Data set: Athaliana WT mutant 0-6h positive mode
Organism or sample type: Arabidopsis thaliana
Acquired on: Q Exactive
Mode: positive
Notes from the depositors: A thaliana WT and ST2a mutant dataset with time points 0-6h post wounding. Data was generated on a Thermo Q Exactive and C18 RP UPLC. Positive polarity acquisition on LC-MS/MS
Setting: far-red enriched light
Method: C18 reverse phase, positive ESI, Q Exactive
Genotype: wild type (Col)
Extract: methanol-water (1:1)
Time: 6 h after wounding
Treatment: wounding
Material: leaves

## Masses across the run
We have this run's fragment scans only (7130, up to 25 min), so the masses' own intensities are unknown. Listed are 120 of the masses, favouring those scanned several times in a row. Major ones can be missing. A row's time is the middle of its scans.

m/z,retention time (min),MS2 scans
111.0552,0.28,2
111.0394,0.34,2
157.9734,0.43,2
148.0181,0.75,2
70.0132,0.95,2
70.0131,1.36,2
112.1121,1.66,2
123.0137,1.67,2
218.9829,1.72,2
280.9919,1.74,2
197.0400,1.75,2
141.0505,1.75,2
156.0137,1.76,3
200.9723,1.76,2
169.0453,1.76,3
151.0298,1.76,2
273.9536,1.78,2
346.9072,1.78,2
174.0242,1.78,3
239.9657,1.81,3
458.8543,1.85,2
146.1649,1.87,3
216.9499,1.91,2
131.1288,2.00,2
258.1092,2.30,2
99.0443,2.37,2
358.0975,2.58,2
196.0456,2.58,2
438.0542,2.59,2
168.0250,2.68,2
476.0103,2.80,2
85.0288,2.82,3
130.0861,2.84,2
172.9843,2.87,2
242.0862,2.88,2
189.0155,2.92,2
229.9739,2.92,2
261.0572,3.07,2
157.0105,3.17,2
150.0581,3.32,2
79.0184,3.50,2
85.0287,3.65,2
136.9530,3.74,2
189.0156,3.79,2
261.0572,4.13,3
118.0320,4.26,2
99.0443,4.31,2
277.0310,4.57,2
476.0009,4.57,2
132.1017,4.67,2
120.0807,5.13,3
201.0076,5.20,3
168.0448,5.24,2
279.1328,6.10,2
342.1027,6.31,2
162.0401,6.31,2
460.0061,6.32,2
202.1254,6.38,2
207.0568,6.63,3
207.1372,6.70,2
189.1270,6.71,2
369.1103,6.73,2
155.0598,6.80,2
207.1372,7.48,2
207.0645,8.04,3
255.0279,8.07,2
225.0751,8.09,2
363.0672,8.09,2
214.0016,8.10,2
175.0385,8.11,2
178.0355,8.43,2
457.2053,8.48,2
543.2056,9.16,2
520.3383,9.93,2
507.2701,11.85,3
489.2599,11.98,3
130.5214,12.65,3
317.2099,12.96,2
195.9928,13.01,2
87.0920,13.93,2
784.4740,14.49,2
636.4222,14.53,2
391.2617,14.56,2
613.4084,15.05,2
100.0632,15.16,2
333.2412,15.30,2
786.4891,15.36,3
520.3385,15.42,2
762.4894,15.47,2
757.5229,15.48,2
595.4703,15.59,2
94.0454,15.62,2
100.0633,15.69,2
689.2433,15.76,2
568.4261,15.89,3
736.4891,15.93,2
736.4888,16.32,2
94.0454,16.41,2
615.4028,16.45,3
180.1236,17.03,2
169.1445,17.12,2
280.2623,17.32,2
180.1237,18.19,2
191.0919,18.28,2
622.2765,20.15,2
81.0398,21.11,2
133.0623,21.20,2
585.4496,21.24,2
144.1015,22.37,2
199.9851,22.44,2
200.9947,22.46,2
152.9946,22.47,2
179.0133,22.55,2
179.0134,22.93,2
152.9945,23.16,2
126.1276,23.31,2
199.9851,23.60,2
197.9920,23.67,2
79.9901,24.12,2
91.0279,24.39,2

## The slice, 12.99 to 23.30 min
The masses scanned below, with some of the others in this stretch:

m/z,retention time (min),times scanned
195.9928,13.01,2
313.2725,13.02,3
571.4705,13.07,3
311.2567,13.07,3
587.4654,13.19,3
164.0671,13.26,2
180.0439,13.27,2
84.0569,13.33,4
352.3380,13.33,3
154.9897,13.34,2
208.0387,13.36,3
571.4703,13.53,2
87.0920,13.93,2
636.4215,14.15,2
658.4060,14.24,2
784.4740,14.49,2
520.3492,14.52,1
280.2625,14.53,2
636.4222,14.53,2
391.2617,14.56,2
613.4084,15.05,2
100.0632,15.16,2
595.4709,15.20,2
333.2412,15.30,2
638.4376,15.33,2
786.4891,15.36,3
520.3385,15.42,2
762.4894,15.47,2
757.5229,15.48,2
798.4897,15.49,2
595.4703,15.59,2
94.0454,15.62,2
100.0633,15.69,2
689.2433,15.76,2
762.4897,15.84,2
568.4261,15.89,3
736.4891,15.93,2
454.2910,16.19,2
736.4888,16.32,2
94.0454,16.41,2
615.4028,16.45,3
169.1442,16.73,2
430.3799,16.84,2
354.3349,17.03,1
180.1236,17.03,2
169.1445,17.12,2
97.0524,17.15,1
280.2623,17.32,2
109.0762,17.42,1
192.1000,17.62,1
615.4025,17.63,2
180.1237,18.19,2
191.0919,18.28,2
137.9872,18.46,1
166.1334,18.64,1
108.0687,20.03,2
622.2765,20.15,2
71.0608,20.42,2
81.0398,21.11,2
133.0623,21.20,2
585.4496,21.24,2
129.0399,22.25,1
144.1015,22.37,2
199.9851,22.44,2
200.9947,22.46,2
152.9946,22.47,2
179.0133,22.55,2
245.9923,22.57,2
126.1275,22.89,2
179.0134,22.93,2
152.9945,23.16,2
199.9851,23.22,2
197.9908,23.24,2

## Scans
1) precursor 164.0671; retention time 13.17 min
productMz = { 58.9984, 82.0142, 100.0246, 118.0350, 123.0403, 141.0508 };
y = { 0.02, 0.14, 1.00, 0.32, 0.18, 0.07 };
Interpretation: Probably not a sample metabolite as such: magnesium adduct ion, MgC6H10N3O+.

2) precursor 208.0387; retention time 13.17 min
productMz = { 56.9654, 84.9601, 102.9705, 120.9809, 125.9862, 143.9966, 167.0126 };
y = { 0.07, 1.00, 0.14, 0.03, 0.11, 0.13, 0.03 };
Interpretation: Likely inorganic or metal-containing ion.

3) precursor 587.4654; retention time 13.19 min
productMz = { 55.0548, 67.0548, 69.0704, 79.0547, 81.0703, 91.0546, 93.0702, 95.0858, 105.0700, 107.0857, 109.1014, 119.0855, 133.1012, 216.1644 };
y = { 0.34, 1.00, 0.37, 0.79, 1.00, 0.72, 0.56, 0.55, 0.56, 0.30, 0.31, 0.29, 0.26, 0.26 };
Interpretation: Tentative composition C37H63O5+.
Fragment ions:
- m/z 133.1012 C10H13+
- m/z 119.0855 C9H11+
- m/z 109.1014 C8H13+
- m/z 107.0857 C8H11+
- m/z 105.0700 C8H9+
- m/z 95.0858 C7H11+
- m/z 93.0702 C7H9+
- m/z 91.0546 C7H7+
- m/z 81.0703 C6H9+
- m/z 79.0547 C6H7+
- m/z 69.0704 C5H9+
- m/z 67.0548 C5H7+
- m/z 55.0548 C4H7+

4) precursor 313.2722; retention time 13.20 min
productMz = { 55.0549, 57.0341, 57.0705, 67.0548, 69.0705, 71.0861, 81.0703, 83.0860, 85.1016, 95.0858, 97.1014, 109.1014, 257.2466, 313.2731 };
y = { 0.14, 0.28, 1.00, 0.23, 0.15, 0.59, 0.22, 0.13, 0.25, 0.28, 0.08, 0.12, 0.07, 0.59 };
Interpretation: Probably MG 16:0, C19H38O4, as [M+H-H2O]+.
Fragment ions:
- m/z 313.2731 C19H37O3+ (precursor)
- m/z 109.1014 C8H13+
- m/z 97.1014 C7H13+
- m/z 95.0858 C7H11+
- m/z 85.1016 C6H13+
- m/z 83.0860 C6H11+
- m/z 81.0703 C6H9+
- m/z 71.0861 C5H11+
- m/z 69.0705 C5H9+
- m/z 67.0548 C5H7+
- m/z 57.0705 C4H9+
- m/z 57.0341 C3H5O+
- m/z 55.0549 C4H7+

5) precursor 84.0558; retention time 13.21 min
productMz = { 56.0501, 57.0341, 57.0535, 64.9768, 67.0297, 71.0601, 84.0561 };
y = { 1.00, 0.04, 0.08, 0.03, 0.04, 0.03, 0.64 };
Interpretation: Tentative composition C3H6N3+. A better scan would help confirm this.

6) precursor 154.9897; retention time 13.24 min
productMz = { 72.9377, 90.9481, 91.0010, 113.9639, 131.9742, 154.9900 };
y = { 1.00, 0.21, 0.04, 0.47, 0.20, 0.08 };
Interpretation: Likely inorganic or metal-containing ion.

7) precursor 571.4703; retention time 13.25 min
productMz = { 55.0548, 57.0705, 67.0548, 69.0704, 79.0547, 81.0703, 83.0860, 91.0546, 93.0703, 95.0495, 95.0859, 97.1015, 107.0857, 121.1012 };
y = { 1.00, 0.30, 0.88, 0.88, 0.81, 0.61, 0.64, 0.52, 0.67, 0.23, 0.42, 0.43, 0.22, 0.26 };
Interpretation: Tentative composition C37H63O4+.
Fragment ions:
- m/z 121.1012 C9H13+
- m/z 107.0857 C8H11+
- m/z 97.1015 C7H13+
- m/z 95.0859 C7H11+
- m/z 95.0495 C6H7O+
- m/z 93.0703 C7H9+
- m/z 91.0546 C7H7+
- m/z 83.0860 C6H11+
- m/z 81.0703 C6H9+
- m/z 79.0547 C6H7+
- m/z 69.0704 C5H9+
- m/z 67.0548 C5H7+
- m/z 57.0705 C4H9+
- m/z 55.0548 C4H7+

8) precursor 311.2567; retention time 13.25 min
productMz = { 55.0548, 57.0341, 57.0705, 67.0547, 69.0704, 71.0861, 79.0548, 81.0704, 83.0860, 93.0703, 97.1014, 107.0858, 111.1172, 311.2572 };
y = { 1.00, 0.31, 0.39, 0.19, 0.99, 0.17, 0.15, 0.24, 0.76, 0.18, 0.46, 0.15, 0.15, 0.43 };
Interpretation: Tentatively the lipid MG 16:1 (C19H36O4, [M+H-H2O]+).
Fragment ions:
- m/z 311.2572 C19H35O3+ (precursor)
- m/z 111.1172 C8H15+
- m/z 107.0858 C8H11+
- m/z 97.1014 C7H13+
- m/z 93.0703 C7H9+
- m/z 83.0860 C6H11+
- m/z 81.0704 C6H9+
- m/z 79.0548 C6H7+
- m/z 71.0861 C5H11+
- m/z 69.0704 C5H9+
- m/z 67.0547 C5H7+
- m/z 57.0705 C4H9+
- m/z 57.0341 C3H5O+
- m/z 55.0548 C4H7+

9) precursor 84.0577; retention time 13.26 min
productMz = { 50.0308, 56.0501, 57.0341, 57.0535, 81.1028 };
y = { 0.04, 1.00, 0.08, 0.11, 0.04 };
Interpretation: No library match. No confident formula. Fragments with one fitting formula: 57.0341 C3H5O+, 56.0501 C3H6N+.

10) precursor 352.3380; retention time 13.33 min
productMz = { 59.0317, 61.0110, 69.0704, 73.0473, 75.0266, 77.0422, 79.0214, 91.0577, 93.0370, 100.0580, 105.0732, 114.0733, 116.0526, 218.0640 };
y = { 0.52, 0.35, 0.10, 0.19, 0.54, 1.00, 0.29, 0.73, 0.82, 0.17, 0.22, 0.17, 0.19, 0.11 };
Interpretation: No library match. No confident formula. Fragments with one fitting formula: 69.0704 C5H9+.

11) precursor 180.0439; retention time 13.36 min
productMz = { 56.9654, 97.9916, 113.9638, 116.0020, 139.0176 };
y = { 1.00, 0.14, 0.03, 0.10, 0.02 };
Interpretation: Probably not a sample metabolite as such: calcium adduct ion, CaC6H10N3O+.

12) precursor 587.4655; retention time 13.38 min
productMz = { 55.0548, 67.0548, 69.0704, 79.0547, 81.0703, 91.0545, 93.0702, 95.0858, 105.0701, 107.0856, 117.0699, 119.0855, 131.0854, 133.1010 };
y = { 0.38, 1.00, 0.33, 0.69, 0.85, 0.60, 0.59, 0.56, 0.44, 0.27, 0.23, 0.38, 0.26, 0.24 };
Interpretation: Tentative composition C37H63O5+.
Fragment ions:
- m/z 133.1010 C10H13+
- m/z 131.0854 C10H11+
- m/z 119.0855 C9H11+
- m/z 117.0699 C9H9+
- m/z 107.0856 C8H11+
- m/z 105.0701 C8H9+
- m/z 95.0858 C7H11+
- m/z 93.0702 C7H9+
- m/z 91.0545 C7H7+
- m/z 81.0703 C6H9+
- m/z 79.0547 C6H7+
- m/z 69.0704 C5H9+
- m/z 67.0548 C5H7+
- m/z 55.0548 C4H7+

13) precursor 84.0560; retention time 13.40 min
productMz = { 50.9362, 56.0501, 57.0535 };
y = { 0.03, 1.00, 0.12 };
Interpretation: C3H6N3+; most likely C3H5N3 as [M+H]+. No structure assigned.

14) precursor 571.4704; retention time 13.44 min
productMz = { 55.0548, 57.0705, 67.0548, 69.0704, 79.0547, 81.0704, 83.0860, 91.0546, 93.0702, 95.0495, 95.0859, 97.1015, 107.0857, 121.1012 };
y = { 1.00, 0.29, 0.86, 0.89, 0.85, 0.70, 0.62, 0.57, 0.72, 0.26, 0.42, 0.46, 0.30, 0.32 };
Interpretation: Tentative composition C37H63O4+.
Fragment ions:
- m/z 121.1012 C9H13+
- m/z 107.0857 C8H11+
- m/z 97.1015 C7H13+
- m/z 95.0859 C7H11+
- m/z 95.0495 C6H7O+
- m/z 93.0702 C7H9+
- m/z 91.0546 C7H7+
- m/z 83.0860 C6H11+
- m/z 81.0704 C6H9+
- m/z 79.0547 C6H7+
- m/z 69.0704 C5H9+
- m/z 67.0548 C5H7+
- m/z 57.0705 C4H9+
- m/z 55.0548 C4H7+

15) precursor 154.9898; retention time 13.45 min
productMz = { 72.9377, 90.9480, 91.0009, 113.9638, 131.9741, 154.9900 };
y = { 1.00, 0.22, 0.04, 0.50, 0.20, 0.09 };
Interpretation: Likely inorganic or metal-containing ion.

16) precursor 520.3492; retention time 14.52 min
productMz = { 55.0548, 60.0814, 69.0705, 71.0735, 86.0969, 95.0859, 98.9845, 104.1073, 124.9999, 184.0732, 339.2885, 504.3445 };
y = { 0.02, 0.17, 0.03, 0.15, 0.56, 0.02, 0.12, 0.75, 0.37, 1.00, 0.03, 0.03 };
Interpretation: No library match. No confident formula. Fragments with one fitting formula: 104.1073 C5H14NO+, 86.0969 C5H12N+, 60.0814 C3H10N+. Commonly read as 104.1073 (choline), though other structures fit.

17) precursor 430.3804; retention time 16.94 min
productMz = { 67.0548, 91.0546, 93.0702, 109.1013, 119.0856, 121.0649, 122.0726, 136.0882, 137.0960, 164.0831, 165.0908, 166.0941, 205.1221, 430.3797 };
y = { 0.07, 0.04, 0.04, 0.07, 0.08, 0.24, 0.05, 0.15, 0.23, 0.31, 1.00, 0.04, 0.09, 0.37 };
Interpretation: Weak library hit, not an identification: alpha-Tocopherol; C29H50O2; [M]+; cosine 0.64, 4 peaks. No confident formula. Fragments with one fitting formula: 121.0649 C8H9O+, 119.0856 C9H11+, 109.1013 C8H13+, 67.0548 C5H7+.

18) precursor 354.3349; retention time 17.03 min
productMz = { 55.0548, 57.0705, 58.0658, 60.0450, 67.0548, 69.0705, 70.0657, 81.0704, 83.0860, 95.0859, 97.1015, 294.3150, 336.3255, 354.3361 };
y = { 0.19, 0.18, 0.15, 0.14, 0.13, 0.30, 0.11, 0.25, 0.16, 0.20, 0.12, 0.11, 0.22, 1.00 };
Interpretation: C22H44NO2+; most likely C22H43NO2 as [M+H]+. No structure assigned.
Fragment ions:
- m/z 354.3361 C22H44NO2+ (precursor)
- m/z 336.3255 C22H42NO+
- m/z 294.3150 C20H40N+
- m/z 97.1015 C7H13+
- m/z 95.0859 C7H11+
- m/z 83.0860 C6H11+
- m/z 81.0704 C6H9+
- m/z 70.0657 C4H8N+
- m/z 69.0705 C5H9+
- m/z 67.0548 C5H7+
- m/z 60.0450 C2H6NO+
- m/z 58.0658 C3H8N+
- m/z 57.0705 C4H9+
- m/z 55.0548 C4H7+

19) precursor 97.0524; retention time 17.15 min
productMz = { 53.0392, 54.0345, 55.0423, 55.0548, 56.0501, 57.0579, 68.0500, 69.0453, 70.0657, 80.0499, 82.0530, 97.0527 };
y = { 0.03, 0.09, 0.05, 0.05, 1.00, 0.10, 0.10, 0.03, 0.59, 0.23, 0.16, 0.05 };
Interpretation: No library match. No confident formula. Fragments with one fitting formula: 80.0499 C5H6N+, 68.0500 C4H6N+, 56.0501 C3H6N+, 54.0345 C3H4N+.

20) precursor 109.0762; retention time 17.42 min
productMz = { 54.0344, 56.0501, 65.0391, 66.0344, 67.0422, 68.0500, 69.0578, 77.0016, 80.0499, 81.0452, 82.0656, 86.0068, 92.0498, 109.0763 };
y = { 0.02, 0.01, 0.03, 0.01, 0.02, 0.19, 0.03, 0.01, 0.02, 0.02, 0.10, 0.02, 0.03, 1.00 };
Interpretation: Ion formula C6H9N2+; adduct and structure open. Class: Organonitrogen compounds.
Fragment ions:
- m/z 109.0763 C6H9N2+ (precursor)
- m/z 92.0498 C6H6N+
- m/z 82.0656 C5H8N+
- m/z 81.0452 C4H5N2+
- m/z 80.0499 C5H6N+
- m/z 68.0500 C4H6N+
- m/z 66.0344 C4H4N+
- m/z 65.0391 C5H5+
- m/z 56.0501 C3H6N+
- m/z 54.0344 C3H4N+

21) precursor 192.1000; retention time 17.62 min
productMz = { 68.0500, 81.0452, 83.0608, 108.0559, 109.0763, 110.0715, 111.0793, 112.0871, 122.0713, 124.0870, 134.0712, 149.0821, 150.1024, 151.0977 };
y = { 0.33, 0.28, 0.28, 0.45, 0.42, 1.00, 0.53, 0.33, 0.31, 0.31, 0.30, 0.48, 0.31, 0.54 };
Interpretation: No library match. No confident formula. Fragments with one fitting formula: 150.1024 C8H12N3+, 134.0712 C7H8N3+, 124.0870 C6H10N3+, 122.0713 C6H8N3+, 112.0871 C5H10N3+, 83.0608 C4H7N2+, 68.0500 C4H6N+.

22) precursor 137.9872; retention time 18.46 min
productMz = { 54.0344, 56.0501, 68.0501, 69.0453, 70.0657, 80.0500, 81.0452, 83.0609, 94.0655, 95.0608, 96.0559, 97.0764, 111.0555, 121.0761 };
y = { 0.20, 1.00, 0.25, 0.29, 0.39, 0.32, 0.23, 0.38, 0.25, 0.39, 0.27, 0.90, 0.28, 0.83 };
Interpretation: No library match. No confident formula.

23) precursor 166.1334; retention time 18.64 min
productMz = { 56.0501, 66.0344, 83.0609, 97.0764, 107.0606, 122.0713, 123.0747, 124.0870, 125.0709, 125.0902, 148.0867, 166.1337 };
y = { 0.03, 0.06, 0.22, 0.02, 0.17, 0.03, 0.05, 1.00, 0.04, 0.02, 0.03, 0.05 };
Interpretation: C9H16N3+; most likely C9H15N3 as [M+H]+. No structure assigned.
Fragment ions:
- m/z 166.1337 C9H16N3+ (precursor)
- m/z 124.0870 C6H10N3+
- m/z 107.0606 C6H7N2+
- m/z 83.0609 C4H7N2+
- m/z 66.0344 C4H4N+

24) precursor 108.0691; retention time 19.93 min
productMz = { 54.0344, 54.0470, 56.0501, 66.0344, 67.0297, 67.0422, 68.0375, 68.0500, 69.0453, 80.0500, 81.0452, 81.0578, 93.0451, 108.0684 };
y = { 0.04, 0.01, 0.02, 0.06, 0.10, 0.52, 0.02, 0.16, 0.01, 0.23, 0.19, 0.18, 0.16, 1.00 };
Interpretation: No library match. No confident formula. Losses from the precursor: HCN to 81.0578. Fragments with one fitting formula: 93.0451 C5H5N2+, 81.0452 C4H5N2+, 80.0500 C5H6N+, 68.0500 C4H6N+, 67.0297 C3H3N2+, 66.0344 C4H4N+, 54.0344 C3H4N+.

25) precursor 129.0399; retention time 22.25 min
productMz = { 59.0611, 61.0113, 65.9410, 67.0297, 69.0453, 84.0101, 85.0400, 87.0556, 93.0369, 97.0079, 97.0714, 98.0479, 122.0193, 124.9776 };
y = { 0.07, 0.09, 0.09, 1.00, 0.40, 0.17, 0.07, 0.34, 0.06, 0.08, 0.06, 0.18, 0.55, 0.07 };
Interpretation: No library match. No confident formula. Fragments with one fitting formula: 85.0400 C3H5N2O+.

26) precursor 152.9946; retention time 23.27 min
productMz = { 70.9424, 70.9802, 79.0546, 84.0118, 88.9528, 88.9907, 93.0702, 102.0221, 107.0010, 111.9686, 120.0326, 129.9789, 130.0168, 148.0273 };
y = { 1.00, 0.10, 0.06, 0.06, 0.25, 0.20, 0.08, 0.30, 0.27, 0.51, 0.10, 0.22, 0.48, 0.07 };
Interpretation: Likely inorganic or metal-containing ion. A better scan would help confirm this.

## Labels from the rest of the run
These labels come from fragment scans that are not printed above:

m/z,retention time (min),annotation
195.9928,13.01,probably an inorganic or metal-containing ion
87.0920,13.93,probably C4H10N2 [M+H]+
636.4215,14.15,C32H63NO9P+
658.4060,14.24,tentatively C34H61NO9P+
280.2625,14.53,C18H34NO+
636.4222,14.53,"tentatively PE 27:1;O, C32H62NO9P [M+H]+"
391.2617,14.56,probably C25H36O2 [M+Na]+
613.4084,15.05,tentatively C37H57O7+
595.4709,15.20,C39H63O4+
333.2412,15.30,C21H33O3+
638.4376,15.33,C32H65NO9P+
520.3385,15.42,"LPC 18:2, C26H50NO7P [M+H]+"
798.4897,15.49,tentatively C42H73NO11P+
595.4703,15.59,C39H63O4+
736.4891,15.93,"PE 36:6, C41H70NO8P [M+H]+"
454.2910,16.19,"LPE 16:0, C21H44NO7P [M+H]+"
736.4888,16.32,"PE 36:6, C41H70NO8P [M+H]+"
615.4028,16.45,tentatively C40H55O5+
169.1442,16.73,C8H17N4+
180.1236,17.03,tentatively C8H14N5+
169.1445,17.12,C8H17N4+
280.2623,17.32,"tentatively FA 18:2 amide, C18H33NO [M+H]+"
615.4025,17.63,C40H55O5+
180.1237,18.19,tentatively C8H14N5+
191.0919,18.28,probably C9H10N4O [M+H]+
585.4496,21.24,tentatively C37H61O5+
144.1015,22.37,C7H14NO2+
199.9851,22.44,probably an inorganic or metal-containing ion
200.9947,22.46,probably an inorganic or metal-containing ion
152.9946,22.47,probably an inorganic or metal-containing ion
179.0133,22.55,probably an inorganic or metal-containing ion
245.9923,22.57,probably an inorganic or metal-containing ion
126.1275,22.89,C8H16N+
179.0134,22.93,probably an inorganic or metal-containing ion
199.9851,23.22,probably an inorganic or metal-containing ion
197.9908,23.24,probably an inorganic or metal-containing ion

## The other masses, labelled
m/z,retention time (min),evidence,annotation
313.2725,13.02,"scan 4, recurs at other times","likely MG 16:0, C19H38O4 [M+H-H2O]+ (perhaps background, or a peak's tail)"
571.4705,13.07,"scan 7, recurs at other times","tentatively C37H63O4+ (perhaps background, or a peak's tail)"
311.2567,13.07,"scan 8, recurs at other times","tentatively MG 16:1, C19H36O4 [M+H-H2O]+ (perhaps background, or a peak's tail)"
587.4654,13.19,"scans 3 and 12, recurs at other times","tentatively C37H63O5+ (perhaps background, or a peak's tail)"
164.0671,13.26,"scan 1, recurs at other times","probably a magnesium adduct ion (perhaps background, or a peak's tail)"
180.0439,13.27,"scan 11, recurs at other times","probably a calcium adduct ion (perhaps background, or a peak's tail)"
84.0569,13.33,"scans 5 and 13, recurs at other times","probably C3H5N3 [M+H]+ (perhaps background, or a peak's tail)"
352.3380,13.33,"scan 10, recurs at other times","no label (perhaps background, or a peak's tail)"
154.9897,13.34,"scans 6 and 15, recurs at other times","probably an inorganic or metal-containing ion (perhaps background, or a peak's tail)"
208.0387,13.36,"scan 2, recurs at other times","probably an inorganic or metal-containing ion (perhaps background, or a peak's tail)"
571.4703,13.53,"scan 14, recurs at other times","tentatively C37H63O4+ (perhaps background, or a peak's tail)"
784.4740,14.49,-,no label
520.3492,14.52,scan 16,no label
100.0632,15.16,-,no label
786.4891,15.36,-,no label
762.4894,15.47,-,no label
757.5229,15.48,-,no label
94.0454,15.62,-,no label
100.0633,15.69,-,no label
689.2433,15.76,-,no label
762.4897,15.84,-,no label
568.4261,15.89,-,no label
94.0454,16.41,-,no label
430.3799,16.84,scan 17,no label
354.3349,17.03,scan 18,probably C22H43NO2 [M+H]+
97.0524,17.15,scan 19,no label
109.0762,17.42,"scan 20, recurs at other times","C6H9N2+ (perhaps background, or a peak's tail)"
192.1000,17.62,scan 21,no label
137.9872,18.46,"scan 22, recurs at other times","no label (perhaps background, or a peak's tail)"
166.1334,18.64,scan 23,probably C9H15N3 [M+H]+
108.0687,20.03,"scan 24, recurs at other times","no label (perhaps background, or a peak's tail)"
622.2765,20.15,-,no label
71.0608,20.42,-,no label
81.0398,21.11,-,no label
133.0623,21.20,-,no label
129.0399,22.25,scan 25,no label
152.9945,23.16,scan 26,probably an inorganic or metal-containing ion